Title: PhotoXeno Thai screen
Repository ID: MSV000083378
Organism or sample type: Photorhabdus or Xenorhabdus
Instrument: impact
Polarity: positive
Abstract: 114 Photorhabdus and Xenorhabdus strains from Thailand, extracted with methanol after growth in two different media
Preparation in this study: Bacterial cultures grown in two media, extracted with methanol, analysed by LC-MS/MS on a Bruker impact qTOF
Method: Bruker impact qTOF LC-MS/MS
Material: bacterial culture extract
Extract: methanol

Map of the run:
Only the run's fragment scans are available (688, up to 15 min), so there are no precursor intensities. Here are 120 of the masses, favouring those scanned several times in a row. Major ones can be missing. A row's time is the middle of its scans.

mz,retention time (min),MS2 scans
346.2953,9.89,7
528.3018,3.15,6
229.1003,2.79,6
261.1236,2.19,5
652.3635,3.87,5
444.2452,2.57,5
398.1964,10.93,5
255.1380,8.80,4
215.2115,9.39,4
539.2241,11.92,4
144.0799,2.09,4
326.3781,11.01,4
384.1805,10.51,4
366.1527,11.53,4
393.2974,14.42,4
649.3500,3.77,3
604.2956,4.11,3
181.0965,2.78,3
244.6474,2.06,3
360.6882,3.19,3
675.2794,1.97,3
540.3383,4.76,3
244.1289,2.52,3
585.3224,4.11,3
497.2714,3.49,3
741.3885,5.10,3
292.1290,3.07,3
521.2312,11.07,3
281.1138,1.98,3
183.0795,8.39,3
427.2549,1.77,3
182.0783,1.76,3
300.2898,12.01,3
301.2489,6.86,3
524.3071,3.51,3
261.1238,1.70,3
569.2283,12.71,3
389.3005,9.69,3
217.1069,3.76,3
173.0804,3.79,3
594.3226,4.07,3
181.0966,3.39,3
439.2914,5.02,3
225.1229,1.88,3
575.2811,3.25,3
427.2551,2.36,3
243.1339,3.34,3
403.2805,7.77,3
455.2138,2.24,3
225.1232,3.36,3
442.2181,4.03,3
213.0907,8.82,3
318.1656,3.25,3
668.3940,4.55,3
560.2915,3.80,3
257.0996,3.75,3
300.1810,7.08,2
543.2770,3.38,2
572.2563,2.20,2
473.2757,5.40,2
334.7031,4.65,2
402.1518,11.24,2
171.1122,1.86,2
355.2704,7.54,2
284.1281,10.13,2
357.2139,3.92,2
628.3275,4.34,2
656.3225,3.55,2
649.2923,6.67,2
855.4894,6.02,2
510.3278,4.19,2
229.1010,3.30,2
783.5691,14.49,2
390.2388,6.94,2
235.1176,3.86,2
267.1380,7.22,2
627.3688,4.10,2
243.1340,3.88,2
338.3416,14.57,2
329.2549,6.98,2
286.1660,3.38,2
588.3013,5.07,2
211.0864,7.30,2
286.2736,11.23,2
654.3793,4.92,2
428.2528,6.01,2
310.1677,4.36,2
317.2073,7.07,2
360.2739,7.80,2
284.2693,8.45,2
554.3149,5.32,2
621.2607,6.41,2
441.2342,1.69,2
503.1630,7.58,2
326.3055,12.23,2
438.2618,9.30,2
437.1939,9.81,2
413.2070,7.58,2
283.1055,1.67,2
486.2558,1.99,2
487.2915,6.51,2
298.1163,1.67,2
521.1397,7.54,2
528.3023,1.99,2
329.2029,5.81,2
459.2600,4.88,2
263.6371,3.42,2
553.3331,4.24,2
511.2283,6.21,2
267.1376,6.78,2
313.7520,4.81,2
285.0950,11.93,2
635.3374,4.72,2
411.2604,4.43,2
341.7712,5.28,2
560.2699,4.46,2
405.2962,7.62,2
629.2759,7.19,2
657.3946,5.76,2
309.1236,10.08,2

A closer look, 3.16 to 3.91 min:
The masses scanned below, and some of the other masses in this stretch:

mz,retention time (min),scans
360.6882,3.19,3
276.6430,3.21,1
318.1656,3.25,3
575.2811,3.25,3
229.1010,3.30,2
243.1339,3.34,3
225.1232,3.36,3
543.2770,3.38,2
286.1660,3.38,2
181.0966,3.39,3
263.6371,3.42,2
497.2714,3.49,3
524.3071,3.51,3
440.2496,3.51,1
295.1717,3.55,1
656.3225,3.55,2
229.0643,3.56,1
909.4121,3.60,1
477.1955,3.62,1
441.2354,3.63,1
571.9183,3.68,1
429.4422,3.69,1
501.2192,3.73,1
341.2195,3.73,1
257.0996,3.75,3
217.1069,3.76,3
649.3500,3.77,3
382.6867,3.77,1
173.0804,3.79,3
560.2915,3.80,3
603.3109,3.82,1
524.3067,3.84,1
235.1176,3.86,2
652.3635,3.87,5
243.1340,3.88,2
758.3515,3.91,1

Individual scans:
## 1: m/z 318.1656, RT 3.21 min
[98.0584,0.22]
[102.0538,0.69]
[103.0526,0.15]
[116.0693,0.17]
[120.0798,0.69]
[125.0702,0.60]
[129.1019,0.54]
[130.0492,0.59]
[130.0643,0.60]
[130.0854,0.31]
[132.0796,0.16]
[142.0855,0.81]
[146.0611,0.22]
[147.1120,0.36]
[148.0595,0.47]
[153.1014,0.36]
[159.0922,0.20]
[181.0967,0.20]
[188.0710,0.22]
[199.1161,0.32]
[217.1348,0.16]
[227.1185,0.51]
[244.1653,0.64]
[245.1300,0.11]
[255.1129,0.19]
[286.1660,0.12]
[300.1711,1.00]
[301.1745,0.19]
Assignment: Best ion formula, uncertain: C13H24N3O6+. Estimated probability 0.52.
Peak formulas, by exact mass: m/z 244.1653 C11H22N3O3+ loss of C2H2O3 | m/z 188.0710 C11H10NO2+ | m/z 181.0967 C9H13N2O2+ | m/z 159.0922 C10H11N2+ | m/z 153.1014 C8H13N2O+ | m/z 148.0595 C5H10NO4+ | m/z 147.1120 C6H15N2O2+ | m/z 146.0611 C9H8NO+ | m/z 142.0855 C7H12NO2+ | m/z 132.0796 C9H10N+ | m/z 130.0854 C6H12NO2+ | m/z 130.0643 C9H8N+ | m/z 130.0492 C5H8NO3+ | m/z 129.1019 C6H13N2O+ | m/z 125.0702 C6H9N2O+ | m/z 116.0693 C5H10NO2+ | m/z 103.0526 C8H7+ | m/z 102.0538 C4H8NO2+ | m/z 98.0584 C5H8NO+

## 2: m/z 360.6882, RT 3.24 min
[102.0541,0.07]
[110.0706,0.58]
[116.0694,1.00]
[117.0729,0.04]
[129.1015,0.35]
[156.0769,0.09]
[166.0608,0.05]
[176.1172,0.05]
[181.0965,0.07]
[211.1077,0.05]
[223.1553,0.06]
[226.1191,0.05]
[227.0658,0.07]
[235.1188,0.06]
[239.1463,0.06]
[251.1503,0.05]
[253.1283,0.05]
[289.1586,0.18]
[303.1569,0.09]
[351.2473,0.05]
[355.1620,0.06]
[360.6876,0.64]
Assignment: By mass alone: 116.0694 C5H10NO2+, 102.0541 C4H8NO2+.

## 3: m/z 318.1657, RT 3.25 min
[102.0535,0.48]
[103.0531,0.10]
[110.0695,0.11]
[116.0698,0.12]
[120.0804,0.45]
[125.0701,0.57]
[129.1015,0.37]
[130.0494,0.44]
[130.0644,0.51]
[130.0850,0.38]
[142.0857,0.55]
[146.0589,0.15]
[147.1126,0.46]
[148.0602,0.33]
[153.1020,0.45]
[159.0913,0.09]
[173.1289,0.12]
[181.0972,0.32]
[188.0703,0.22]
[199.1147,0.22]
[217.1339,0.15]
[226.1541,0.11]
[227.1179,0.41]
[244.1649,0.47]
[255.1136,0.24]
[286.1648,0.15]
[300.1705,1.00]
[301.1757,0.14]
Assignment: Best ion formula, uncertain: C13H24N3O6+. Estimated probability 0.60.
Peak formulas, by exact mass: m/z 244.1649 C11H22N3O3+ loss of C2H2O3 | m/z 226.1541 C11H20N3O2+ loss of C2H4O4 | m/z 188.0703 C11H10NO2+ | m/z 181.0972 C9H13N2O2+ | m/z 173.1289 C8H17N2O2+ | m/z 159.0913 C10H11N2+ | m/z 153.1020 C8H13N2O+ | m/z 148.0602 C5H10NO4+ | m/z 147.1126 C6H15N2O2+ | m/z 146.0589 C9H8NO+ | m/z 142.0857 C7H12NO2+ | m/z 130.0850 C6H12NO2+ | m/z 130.0644 C9H8N+ | m/z 130.0494 C5H8NO3+ | m/z 129.1015 C6H13N2O+ | m/z 125.0701 C6H9N2O+ | m/z 116.0698 C5H10NO2+ | m/z 110.0695 C5H8N3+ | m/z 103.0531 C8H7+ | m/z 102.0535 C4H8NO2+

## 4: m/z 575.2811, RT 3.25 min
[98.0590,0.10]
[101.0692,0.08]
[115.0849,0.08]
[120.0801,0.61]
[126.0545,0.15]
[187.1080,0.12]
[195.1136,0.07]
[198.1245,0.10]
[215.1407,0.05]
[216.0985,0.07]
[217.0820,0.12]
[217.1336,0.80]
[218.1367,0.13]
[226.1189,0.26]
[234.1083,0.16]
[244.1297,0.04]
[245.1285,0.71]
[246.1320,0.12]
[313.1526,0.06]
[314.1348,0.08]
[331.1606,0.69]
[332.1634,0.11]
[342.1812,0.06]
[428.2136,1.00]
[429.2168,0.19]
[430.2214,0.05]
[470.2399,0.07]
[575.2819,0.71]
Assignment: Likely NC(=O)CCC(NC(=O)C1CCCN1C(=O)C1CCCN1C(=O)C(N)Cc1ccccc1)C(=O)NC(CO)C(=O)O or a close isomer (C27H38N6O8, [M+H]+). Estimated probability 0.76. Likely class: Polypeptides.
Peak formulas, by exact mass: m/z 575.2819 C27H39N6O8+ precursor | m/z 470.2399 C24H32N5O5+ | m/z 313.1526 C18H21N2O3+ | m/z 217.1336 C13H17N2O+ | m/z 215.1407 C15H19O+ | m/z 187.1080 C8H15N2O3+ | m/z 126.0545 C6H8NO2+ | m/z 115.0849 C5H11N2O+ | m/z 98.0590 C5H8NO+

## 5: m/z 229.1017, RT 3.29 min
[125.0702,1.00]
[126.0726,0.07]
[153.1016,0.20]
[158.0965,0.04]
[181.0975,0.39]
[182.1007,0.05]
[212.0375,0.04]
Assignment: Tentatively cyclo(methionylpropyl), CSCCC1NC(=O)C2CCCN2C1=O or a related isomer (C10H16N2O2S, [M+H]+). Estimated probability 0.53.
Peak formulas, by exact mass: m/z 181.0975 C9H13N2O2+ loss of CH4S | m/z 153.1016 C8H13N2O+ loss of C2H4OS | m/z 125.0702 C6H9N2O+

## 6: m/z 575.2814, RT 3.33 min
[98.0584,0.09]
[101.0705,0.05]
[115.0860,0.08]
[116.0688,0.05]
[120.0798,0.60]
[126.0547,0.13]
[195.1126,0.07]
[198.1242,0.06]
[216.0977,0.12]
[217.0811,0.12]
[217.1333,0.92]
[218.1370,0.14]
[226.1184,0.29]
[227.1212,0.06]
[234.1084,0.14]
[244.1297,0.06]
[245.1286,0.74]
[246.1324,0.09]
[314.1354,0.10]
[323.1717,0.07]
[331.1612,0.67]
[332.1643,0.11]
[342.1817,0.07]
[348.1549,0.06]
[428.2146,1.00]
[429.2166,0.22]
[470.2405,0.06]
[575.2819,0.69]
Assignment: Likely NC(=O)CCC(NC(=O)C1CCCN1C(=O)C1CCCN1C(=O)C(N)Cc1ccccc1)C(=O)NC(CO)C(=O)O or a close isomer (C27H38N6O8, [M+H]+). Estimated probability 0.76.
Peak formulas, by exact mass: m/z 575.2819 C27H39N6O8+ precursor | m/z 470.2405 C24H32N5O5+ | m/z 226.1184 C10H16N3O3+ | m/z 217.1333 C13H17N2O+ | m/z 216.0977 C8H14N3O4+ | m/z 195.1126 C10H15N2O2+ | m/z 126.0547 C6H8NO2+ | m/z 116.0688 C5H10NO2+ | m/z 115.0860 C5H11N2O+ | m/z 101.0705 C4H9N2O+ | m/z 98.0584 C5H8NO+

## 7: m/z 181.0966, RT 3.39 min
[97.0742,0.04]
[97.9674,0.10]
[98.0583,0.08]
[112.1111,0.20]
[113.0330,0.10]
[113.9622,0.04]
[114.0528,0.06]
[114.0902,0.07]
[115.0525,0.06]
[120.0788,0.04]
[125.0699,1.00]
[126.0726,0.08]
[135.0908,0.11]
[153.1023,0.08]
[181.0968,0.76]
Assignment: Best ion formula, uncertain: C9H13N2O2+. This scan alone may not settle the call. Estimated probability 0.80.
Peak formulas, by exact mass: m/z 181.0968 C9H13N2O2+ precursor | m/z 153.1023 C8H13N2O+ loss of CO | m/z 135.0908 C8H11N2+ loss of CH2O2 | m/z 125.0699 C6H9N2O+ loss of C3H4O | m/z 114.0902 C6H12NO+ loss of C3HNO | m/z 114.0528 C5H8NO2+ loss of C4H5N | m/z 113.0330 C4H5N2O2+ loss of C5H8 | m/z 98.0583 C5H8NO+ loss of C4H5NO | m/z 97.0742 C5H9N2+ loss of C4H4O2

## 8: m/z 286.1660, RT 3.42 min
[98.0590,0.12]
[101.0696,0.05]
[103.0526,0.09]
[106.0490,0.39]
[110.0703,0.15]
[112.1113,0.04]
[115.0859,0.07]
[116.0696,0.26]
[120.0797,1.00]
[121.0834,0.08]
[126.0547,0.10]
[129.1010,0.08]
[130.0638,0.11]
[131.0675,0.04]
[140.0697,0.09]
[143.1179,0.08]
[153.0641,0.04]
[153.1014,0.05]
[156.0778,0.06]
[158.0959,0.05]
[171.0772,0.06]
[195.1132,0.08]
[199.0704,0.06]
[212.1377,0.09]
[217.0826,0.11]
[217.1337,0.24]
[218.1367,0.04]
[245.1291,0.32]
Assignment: By mass alone: 116.0696 C5H10NO2+, 115.0859 C5H11N2O+, 106.0490 C3H8NO3+, 101.0696 C4H9N2O+.

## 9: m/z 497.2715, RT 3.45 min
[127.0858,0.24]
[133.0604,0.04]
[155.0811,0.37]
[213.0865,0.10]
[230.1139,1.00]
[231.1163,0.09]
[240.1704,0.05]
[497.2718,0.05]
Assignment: Tentatively CCC(C)C(NC(=O)C1CCCN1C(=O)CN)C(=O)N1CCCC1C(=O)NC(CC(N)=O)C(=O)O or a related isomer (C22H36N6O7, [M+H]+). Estimated probability 0.52. Likely class: Polypeptides.
Peak formulas, by exact mass: m/z 497.2718 C22H37N6O7+ precursor | m/z 155.0811 C7H11N2O2+ | m/z 133.0604 C4H9N2O3+ | m/z 127.0858 C6H11N2O+

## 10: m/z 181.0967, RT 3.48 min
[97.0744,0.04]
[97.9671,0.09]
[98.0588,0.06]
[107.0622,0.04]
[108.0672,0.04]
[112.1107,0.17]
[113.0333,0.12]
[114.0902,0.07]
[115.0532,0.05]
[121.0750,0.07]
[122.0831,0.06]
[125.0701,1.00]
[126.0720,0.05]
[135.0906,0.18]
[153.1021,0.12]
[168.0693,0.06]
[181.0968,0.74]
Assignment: Best ion formula, uncertain: C9H13N2O2+. Estimated probability 0.80.
Peak formulas, by exact mass: m/z 181.0968 C9H13N2O2+ precursor | m/z 153.1021 C8H13N2O+ loss of CO | m/z 135.0906 C8H11N2+ loss of CH2O2 | m/z 125.0701 C6H9N2O+ loss of C3H4O | m/z 121.0750 C7H9N2+ loss of C2H4O2 | m/z 114.0902 C6H12NO+ loss of C3HNO | m/z 113.0333 C4H5N2O2+ loss of C5H8 | m/z 98.0588 C5H8NO+ loss of C4H5NO | m/z 97.0744 C5H9N2+ loss of C4H4O2

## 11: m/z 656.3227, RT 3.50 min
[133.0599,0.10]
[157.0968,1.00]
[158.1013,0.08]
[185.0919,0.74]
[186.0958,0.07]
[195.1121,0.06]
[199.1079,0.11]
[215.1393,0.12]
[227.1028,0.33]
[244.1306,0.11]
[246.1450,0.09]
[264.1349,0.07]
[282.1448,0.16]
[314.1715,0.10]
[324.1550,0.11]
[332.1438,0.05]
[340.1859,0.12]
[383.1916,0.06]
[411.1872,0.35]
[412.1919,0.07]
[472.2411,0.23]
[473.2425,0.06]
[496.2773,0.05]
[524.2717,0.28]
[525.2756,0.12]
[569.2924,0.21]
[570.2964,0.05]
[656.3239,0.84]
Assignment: Tentatively CCC(C)C(NC(=O)C(CCC(=O)O)NC(=O)C1CCCN1C(=O)C1CCCN1C(=O)C(N)CO)C(=O)NC(CC(N)=O)C(=O)O or a related isomer (C28H45N7O11, [M+H]+). Estimated probability 0.51. Likely class: Polypeptides.
Peak formulas, by exact mass: m/z 656.3239 C28H46N7O11+ precursor | m/z 569.2924 C25H41N6O9+ loss of C3H5NO2 | m/z 524.2717 C24H38N5O8+ | m/z 199.1079 C9H15N2O3+ | m/z 195.1121 C10H15N2O2+ | m/z 185.0919 C8H13N2O3+ | m/z 157.0968 C7H13N2O2+ | m/z 133.0599 C4H9N2O3+
Ranked candidates for C28H45N7O11 [M+H]+: CCC(C)C(NC(=O)C(CCC(=O)O)NC(=O)C1CCCN1C(=O)C1CCCN1C(=O)C(N)CO)C(=O)NC(CC(N)=O)C(=O)O 28% | not listed 72%

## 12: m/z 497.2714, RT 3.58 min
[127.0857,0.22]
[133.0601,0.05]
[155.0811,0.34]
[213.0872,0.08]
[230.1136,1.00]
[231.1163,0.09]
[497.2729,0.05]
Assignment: Tentatively CCC(C)C(NC(=O)C1CCCN1C(=O)CN)C(=O)N1CCCC1C(=O)NC(CC(N)=O)C(=O)O or a related isomer (C22H36N6O7, [M+H]+). Estimated probability 0.52. Likely class: Polypeptides.
Peak formulas, by exact mass: m/z 497.2729 C22H37N6O7+ precursor | m/z 155.0811 C7H11N2O2+ | m/z 133.0601 C4H9N2O3+ | m/z 127.0857 C6H11N2O+

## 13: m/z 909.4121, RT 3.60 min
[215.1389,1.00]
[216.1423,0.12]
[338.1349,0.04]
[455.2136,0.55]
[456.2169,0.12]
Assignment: Composition C40H61N8O16+; not identified further. Estimated probability 0.97.
Peak formulas, by exact mass: m/z 215.1389 C10H19N2O3+

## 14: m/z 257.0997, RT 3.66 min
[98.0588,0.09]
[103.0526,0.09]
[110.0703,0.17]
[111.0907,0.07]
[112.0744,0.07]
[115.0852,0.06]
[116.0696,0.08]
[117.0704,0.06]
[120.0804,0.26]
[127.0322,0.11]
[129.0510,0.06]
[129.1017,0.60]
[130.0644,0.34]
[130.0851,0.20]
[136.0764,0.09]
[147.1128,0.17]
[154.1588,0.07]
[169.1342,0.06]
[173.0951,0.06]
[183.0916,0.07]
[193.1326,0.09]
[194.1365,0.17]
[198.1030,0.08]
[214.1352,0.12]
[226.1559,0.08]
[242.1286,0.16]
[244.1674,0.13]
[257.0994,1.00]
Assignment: By mass alone: 116.0696 C5H10NO2+, 115.0852 C5H11N2O+.

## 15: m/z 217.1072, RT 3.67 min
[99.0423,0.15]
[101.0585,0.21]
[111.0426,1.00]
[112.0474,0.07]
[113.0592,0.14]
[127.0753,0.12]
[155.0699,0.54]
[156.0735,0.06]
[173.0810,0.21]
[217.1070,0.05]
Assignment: Tentatively Lactone G (AA-DEG), O=C1CCCCC(=O)OCCOCCO1 or a related isomer (C10H16O5, [M+H]+). Estimated probability 0.53.
Peak formulas, by exact mass: m/z 217.1070 C10H17O5+ precursor | m/z 173.0810 C8H13O4+ loss of C2H4O | m/z 155.0699 C8H11O3+ loss of C2H6O2 | m/z 127.0753 C7H11O2+ loss of C3H6O3 | m/z 113.0592 C6H9O2+ | m/z 111.0426 C6H7O2+ | m/z 101.0585 C5H9O2+ | m/z 99.0423 C5H7O2+
Ranked candidates: Lactone G (AA-DEG), O=C1CCCCC(=O)OCCOCCO1 as [M+H]+ 27% | bis(2-hydroxyethyl) hexanedioate, O=C(CCCCC(=O)OCCO)OCCO as [M+H-H2O]+ 21% | not listed 52%

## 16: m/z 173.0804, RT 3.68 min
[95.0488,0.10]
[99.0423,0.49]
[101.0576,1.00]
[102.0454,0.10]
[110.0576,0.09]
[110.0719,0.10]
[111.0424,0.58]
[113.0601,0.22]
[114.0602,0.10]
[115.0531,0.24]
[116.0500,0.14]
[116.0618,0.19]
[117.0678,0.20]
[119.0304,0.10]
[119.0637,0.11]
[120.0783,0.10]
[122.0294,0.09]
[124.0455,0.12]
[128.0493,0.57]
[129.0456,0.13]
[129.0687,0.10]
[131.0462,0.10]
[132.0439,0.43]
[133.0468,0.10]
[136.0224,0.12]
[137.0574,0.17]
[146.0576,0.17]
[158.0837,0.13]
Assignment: Best ion formula, uncertain: C8H13O4+. Estimated probability 0.86.
Peak formulas, by exact mass: m/z 137.0574 C8H9O2+ loss of 2 H2O | m/z 113.0601 C6H9O2+ loss of C2H4O2 | m/z 111.0424 C6H7O2+ loss of C2H6O2 | m/z 101.0576 C5H9O2+ loss of C3H4O2 | m/z 99.0423 C5H7O2+ loss of C3H6O2 | m/z 95.0488 C6H7O+ loss of C2H6O3
Ranked candidates for C8H12O4 [M+H]+: Ethyl 2,4-dioxohexanoate, CCOC(=O)C(=O)CC(=O)CC 13% | 6-ethenoxy-2,3,3a,5,6,6a-hexahydrofuro[3,2-b]furan-3-ol, C=COC1COC2C(O)COC12 6% | 1,4,9-trioxaspiro[4.6]undecan-8-one, O=C1CCC2(CCO1)OCCO2 4% | not listed 77%

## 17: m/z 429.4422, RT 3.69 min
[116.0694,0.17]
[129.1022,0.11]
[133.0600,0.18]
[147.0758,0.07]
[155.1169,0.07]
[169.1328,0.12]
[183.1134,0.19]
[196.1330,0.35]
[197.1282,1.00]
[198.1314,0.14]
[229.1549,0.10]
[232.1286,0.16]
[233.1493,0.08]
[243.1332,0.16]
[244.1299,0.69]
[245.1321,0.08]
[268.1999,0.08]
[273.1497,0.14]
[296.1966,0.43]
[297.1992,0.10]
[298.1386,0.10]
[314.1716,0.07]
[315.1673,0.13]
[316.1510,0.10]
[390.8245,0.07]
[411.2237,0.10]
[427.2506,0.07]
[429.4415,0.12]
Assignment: By mass alone: 116.0694 C5H10NO2+.

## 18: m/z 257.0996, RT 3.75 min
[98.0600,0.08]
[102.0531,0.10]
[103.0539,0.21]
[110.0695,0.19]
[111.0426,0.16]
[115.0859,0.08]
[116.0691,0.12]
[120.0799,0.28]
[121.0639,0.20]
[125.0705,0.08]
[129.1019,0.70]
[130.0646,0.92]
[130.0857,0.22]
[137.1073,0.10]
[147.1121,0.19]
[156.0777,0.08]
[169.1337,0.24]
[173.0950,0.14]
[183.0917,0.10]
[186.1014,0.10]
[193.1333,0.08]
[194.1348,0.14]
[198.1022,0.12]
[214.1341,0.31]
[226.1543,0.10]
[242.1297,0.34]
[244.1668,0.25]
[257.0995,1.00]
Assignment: Losses from the precursor: C6H10O4 to 111.0426. By mass alone: 137.1073 C8H13N2+, 116.0691 C5H10NO2+, 115.0859 C5H11N2O+, 102.0531 C4H8NO2+.

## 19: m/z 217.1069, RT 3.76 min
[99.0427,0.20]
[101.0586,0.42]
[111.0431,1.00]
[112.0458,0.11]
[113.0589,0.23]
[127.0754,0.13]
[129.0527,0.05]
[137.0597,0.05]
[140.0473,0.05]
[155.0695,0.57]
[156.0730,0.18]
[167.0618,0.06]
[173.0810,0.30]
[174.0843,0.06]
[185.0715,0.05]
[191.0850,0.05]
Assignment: Tentatively Lactone G (AA-DEG), O=C1CCCCC(=O)OCCOCCO1 or a related isomer (C10H16O5, [M+H]+). Estimated probability 0.53.
Peak formulas, by exact mass: m/z 173.0810 C8H13O4+ loss of C2H4O | m/z 155.0695 C8H11O3+ loss of C2H6O2 | m/z 137.0597 C8H9O2+ | m/z 129.0527 C6H9O3+ loss of C4H8O2 | m/z 127.0754 C7H11O2+ loss of C3H6O3 | m/z 113.0589 C6H9O2+ | m/z 111.0431 C6H7O2+ | m/z 101.0586 C5H9O2+ | m/z 99.0427 C5H7O2+
Ranked candidates: Lactone G (AA-DEG), O=C1CCCCC(=O)OCCOCCO1 as [M+H]+ 27% | bis(2-hydroxyethyl) hexanedioate, O=C(CCCCC(=O)OCCO)OCCO as [M+H-H2O]+ 21% | not listed 52%

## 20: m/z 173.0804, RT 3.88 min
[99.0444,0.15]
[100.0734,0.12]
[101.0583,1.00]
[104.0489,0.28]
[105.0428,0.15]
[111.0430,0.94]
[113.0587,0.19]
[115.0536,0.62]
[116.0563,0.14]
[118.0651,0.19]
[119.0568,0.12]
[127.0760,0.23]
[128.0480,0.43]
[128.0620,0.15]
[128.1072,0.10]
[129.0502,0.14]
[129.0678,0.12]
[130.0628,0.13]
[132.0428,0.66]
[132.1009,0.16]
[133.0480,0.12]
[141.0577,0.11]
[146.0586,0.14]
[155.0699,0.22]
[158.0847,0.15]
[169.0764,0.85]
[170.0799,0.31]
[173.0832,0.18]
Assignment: Composition C8H13O4+; not identified further.

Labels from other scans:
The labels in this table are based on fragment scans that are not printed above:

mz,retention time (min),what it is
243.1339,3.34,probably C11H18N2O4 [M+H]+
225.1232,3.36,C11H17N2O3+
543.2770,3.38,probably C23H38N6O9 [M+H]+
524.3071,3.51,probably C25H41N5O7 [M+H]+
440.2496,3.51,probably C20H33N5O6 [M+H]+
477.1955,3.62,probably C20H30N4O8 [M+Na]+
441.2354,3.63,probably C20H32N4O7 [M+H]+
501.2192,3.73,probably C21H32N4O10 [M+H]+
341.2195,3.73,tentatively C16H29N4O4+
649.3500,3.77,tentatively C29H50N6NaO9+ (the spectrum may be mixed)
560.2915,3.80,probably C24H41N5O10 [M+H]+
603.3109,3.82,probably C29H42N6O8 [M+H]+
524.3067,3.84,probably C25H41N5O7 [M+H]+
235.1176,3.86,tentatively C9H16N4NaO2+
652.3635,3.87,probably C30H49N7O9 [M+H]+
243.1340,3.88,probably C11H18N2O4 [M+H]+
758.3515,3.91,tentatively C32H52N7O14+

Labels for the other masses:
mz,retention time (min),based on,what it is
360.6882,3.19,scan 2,unassigned
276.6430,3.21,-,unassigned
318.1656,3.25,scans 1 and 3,tentatively C13H24N3O6+
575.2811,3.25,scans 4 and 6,"likely NC(=O)CCC(NC(=O)C1CCCN1C(=O)C1CCCN1C(=O)C(N)Cc1ccccc1)C(=O)NC(CO)C(=O)O or an isomer, C27H38N6O8 [M+H]+"
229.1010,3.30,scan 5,"tentatively cyclo(methionylpropyl) or an isomer, C10H16N2O2S [M+H]+"
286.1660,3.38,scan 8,unassigned
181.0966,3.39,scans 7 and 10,tentatively C9H13N2O2+
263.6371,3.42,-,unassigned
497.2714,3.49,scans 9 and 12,"tentatively CCC(C)C(NC(=O)C1CCCN1C(=O)CN)C(=O)N1CCCC1C(=O)NC(CC(N)=O)C(=O)O or an isomer, C22H36N6O7 [M+H]+"
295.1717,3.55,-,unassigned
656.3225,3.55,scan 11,"tentatively CCC(C)C(NC(=O)C(CCC(=O)O)NC(=O)C1CCCN1C(=O)C1CCCN1C(=O)C(N)CO)C(=O)NC(CC(N)=O)C(=O)O or an isomer, C28H45N7O11 [M+H]+"
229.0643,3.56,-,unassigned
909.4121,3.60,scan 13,C40H61N8O16+
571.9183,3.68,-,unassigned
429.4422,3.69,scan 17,unassigned
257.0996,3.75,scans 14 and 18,unassigned
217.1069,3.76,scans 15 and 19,"tentatively Lactone G (AA-DEG) or an isomer, C10H16O5 [M+H]+, usually a lab contaminant"
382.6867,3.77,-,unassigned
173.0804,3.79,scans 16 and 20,tentatively C8H13O4+